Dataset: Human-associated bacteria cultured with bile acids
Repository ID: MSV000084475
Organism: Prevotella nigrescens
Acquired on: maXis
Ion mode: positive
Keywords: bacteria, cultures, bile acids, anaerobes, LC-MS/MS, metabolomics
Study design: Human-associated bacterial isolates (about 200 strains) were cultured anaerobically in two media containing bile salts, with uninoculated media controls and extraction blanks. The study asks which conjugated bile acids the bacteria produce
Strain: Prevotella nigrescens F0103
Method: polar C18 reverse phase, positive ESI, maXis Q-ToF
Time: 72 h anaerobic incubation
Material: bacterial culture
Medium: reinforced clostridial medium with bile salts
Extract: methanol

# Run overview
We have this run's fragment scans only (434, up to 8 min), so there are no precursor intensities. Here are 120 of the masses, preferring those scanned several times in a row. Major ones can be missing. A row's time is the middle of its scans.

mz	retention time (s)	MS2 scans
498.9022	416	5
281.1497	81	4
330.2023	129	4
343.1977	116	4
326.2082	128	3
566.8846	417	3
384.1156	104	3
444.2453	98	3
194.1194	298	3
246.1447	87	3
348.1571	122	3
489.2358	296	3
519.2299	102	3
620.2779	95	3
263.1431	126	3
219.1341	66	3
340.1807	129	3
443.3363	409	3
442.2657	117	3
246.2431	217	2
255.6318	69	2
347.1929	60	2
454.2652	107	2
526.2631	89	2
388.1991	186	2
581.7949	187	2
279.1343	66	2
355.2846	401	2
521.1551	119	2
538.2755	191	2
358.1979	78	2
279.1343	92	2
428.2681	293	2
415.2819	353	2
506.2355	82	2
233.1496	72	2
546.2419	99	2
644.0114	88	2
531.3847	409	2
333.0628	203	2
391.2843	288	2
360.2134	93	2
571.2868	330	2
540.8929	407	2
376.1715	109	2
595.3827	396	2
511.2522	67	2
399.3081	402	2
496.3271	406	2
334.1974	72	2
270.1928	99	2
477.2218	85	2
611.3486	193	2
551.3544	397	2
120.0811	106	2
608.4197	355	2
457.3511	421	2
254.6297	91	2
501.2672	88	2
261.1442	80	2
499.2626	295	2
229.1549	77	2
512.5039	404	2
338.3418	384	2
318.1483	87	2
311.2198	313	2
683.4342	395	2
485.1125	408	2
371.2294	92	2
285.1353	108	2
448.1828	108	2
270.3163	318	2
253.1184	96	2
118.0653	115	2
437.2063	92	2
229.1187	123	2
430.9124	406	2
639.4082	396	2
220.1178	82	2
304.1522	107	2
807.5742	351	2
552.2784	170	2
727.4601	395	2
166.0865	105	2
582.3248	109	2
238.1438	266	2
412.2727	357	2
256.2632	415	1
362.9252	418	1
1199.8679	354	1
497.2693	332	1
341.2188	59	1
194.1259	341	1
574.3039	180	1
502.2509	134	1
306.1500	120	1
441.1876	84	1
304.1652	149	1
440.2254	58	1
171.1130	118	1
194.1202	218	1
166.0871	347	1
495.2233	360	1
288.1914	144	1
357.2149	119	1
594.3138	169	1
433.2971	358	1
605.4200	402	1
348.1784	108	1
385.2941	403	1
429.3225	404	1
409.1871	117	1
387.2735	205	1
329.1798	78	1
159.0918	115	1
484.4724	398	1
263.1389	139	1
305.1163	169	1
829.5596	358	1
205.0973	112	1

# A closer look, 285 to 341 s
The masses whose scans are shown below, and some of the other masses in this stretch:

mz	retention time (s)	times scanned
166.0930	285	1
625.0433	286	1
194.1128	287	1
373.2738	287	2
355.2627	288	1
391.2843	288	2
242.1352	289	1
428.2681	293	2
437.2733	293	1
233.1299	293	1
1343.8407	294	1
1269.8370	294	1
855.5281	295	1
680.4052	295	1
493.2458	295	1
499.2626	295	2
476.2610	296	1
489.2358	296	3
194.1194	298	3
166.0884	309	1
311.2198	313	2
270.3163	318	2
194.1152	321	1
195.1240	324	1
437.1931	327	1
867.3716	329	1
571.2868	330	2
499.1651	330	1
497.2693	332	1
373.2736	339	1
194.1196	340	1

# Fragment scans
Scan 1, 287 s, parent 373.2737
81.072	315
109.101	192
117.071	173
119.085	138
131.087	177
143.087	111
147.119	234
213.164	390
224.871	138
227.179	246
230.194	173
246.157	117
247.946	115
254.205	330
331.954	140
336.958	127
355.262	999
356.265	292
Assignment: The ion is C24H37O3+.

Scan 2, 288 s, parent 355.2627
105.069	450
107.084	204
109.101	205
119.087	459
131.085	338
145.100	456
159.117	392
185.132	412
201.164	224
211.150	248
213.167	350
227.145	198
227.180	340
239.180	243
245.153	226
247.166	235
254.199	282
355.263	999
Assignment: The ion is C24H35O2+.

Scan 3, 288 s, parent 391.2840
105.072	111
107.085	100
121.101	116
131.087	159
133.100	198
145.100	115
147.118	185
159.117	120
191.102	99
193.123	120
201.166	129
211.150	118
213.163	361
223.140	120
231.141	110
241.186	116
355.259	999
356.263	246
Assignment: The ion is C24H39O4+.

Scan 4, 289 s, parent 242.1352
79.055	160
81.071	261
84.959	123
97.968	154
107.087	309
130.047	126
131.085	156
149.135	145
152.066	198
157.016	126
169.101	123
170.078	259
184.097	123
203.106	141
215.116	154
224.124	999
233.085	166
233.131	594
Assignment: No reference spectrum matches. No confident formula. Precursor loses H2O to 224.124.

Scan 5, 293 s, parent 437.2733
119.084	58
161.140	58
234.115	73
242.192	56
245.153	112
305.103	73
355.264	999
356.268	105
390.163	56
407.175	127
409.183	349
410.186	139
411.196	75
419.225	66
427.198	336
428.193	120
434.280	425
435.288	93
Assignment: Ion formula probably C25H41O4S+. This scan alone may not settle the call. Some main peaks are unassigned, so the spectrum may be mixed.

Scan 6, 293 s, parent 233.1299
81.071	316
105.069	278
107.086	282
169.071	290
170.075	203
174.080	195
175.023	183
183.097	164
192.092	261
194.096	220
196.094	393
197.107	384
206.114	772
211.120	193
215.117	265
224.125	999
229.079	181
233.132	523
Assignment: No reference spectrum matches. No confident formula. Fragments with one fitting formula: 107.086 C8H11+.

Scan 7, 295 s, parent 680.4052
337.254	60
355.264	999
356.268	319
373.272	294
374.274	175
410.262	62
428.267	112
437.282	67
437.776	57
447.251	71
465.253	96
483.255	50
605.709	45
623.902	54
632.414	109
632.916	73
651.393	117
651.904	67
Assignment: Ion formula probably C36H58NO11+. This scan alone may not settle the call.
Assigned peaks: 337.254 C24H33O+ | 355.264 C24H35O2+ | 373.272 C24H37O3+

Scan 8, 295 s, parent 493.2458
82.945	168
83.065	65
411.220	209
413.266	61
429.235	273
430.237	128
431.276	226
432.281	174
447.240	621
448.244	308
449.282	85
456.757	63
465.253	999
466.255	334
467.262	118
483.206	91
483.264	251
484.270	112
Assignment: Ion formula probably C27H33N4O5+. This scan alone may not settle the call.

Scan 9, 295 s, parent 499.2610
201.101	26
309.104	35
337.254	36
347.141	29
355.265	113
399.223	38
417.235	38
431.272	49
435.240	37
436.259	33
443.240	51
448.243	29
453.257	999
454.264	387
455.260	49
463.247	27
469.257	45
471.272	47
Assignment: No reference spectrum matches. Formula candidates: C28H39N2O4S+ 0.18.

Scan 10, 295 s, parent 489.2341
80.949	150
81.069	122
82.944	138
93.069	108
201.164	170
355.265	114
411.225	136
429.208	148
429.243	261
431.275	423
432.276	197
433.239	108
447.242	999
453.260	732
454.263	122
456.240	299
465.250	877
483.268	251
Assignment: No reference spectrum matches. No confident formula. Fragments with one fitting formula: 93.069 C7H9+, 81.069 C6H9+.

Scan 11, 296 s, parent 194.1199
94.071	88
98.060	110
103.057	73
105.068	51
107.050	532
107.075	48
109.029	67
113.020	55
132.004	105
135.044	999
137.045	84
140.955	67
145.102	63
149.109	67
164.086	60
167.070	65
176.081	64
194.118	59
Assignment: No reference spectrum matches. No confident formula. Fragments with one fitting formula: 145.102 C11H13+, 109.029 C6H5O2+, 107.050 C7H7O+.

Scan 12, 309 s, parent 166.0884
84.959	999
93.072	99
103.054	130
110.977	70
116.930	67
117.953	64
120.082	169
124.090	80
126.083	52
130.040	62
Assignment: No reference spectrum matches. No confident formula. Precursor loses CH2O2 to 120.082.

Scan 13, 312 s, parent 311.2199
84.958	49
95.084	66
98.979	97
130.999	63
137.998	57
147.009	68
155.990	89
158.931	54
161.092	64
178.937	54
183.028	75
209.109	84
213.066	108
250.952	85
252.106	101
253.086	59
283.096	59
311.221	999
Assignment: Ion formula probably C16H32NaO4+. Another ion of the same compound would help confirm this.

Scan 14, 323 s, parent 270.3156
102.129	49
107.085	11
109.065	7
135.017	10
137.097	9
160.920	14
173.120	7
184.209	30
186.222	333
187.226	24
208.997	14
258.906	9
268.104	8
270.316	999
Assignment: The ion is C18H40N+. This scan alone may not settle the call.
Assigned peaks: 102.129 C6H16N+ | 186.222 C12H28N+ | 270.316 C18H40N+ (precursor)

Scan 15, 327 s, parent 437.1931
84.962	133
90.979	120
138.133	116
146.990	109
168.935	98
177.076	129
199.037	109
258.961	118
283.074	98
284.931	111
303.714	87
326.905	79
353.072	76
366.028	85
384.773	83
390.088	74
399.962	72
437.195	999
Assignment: Ion formula probably C24H30NaO6+.

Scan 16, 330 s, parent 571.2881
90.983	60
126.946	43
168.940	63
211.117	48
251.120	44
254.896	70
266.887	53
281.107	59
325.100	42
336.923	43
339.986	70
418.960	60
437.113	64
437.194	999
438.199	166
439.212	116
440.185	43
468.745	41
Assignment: Ion formula probably C32H43O9+. This scan alone may not settle the call.
Assigned peaks: 211.117 C8H19O6+ | 437.194 C26H29O6+ | 439.212 C26H31O6+

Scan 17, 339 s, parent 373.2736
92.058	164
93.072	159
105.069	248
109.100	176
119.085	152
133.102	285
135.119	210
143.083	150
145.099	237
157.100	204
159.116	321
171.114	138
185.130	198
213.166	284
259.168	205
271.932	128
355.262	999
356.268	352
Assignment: The ion is C24H37O3+.

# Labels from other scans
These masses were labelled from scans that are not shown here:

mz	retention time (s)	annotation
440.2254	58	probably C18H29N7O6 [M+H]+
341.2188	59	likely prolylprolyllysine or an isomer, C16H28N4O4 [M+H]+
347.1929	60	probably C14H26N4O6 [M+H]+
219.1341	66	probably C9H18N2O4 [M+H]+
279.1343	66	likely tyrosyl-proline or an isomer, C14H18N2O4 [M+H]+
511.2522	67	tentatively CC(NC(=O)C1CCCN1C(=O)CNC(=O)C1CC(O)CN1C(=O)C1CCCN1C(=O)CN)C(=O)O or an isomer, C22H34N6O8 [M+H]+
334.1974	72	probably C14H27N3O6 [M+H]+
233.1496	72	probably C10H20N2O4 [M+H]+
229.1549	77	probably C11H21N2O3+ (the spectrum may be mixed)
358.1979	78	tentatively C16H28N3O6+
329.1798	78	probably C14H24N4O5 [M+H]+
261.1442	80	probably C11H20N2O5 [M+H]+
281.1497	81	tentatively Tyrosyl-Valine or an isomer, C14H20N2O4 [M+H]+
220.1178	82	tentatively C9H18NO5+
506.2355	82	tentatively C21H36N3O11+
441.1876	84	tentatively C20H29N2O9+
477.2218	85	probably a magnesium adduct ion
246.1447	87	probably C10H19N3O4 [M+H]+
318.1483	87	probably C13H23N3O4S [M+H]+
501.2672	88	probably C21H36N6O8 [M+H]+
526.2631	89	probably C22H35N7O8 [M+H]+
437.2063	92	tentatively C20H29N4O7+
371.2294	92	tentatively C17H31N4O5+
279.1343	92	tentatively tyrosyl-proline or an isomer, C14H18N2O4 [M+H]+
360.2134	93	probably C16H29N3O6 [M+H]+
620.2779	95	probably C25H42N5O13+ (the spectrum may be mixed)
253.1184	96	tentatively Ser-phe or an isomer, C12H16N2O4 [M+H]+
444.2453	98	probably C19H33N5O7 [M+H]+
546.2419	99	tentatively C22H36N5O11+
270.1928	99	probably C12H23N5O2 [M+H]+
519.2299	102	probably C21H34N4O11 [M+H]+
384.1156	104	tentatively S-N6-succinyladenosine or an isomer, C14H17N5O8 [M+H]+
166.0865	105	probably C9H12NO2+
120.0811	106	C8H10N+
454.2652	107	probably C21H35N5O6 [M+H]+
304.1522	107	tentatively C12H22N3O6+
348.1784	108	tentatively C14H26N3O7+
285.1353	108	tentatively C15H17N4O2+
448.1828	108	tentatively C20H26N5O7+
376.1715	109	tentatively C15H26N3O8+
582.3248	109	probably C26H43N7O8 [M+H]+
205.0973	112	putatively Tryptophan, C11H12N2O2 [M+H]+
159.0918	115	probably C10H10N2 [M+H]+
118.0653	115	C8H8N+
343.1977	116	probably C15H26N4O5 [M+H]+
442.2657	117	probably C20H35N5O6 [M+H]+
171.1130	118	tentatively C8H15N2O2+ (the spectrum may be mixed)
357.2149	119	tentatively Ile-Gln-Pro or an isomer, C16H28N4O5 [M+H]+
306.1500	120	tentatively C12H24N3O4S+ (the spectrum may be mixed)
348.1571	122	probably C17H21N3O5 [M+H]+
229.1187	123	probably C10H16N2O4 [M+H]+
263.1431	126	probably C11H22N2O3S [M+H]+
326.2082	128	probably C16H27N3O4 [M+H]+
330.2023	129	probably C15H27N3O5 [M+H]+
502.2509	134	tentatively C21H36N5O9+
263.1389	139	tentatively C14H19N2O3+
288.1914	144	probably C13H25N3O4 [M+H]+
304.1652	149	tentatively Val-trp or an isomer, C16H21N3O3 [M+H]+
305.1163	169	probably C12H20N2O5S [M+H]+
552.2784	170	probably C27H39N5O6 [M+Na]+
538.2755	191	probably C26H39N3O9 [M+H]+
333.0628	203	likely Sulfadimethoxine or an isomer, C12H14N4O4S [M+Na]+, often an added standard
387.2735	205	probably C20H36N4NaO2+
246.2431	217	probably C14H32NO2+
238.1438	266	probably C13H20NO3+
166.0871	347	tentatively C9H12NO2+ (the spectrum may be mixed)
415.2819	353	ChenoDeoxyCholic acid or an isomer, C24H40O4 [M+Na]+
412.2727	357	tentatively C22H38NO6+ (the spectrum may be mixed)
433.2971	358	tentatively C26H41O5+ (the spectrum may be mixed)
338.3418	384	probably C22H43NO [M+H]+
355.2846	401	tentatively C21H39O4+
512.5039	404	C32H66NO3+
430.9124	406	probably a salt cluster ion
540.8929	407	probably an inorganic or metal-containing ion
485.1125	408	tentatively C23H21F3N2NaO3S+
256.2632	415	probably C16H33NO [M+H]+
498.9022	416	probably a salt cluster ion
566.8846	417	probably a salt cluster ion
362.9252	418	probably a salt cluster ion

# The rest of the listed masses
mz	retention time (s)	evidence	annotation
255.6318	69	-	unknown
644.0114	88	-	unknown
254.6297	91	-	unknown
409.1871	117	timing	probably [2M+H]+ of the molecule that gives 205.0973 (putatively Tryptophan)
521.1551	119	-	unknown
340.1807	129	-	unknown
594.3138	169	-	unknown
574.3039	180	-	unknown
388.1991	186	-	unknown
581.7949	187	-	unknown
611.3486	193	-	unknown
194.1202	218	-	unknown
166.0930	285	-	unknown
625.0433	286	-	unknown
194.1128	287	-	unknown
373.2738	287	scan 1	probably C24H37O3+
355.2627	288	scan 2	probably C24H35O2+
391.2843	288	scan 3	probably C24H39O4+
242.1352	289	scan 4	unknown
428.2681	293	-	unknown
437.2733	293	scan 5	tentatively C25H41O4S+ (the spectrum may be mixed)
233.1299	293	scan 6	unknown
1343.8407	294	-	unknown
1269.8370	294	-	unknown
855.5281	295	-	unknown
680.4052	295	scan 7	tentatively C36H58NO11+
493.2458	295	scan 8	tentatively C27H33N4O5+
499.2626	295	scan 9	unknown
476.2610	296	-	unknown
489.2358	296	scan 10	unknown
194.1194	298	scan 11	unknown
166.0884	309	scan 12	unknown
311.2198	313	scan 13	tentatively C16H32NaO4+
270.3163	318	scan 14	probably C18H40N+
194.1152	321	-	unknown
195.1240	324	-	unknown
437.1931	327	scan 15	tentatively C24H30NaO6+
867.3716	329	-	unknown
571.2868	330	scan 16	tentatively C32H43O9+
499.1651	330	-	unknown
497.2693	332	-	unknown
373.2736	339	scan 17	probably C24H37O3+
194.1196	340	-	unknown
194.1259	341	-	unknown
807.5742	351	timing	probably [2M+Na]+ of the molecule that gives 415.2819 (ChenoDeoxyCholic acid or an isomer)
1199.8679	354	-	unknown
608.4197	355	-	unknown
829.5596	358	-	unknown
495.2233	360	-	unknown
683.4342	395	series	probably an ethoxylated polymer, one of a series with steps of C2H4O
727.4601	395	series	probably an ethoxylated polymer, one of a series with steps of C2H4O
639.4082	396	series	probably an ethoxylated polymer, one of a series with steps of C2H4O
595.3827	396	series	probably an ethoxylated polymer, one of a series with steps of C2H4O
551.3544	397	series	probably an ethoxylated polymer, one of a series with steps of C2H4O
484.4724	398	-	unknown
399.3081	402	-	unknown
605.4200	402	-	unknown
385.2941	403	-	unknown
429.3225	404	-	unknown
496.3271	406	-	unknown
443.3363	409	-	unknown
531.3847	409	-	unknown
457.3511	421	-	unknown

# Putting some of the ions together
- At 112 s, 2 masses probably come from one molecule, putatively Tryptophan (C11H12N2O2): 205.0973 [M+H]+ and 409.1871 [2M+H]+.
- At 353 s, 2 masses probably come from one molecule, ChenoDeoxyCholic acid or an isomer (C24H40O4): 415.2819 [M+Na]+ and 807.5742 [2M+Na]+.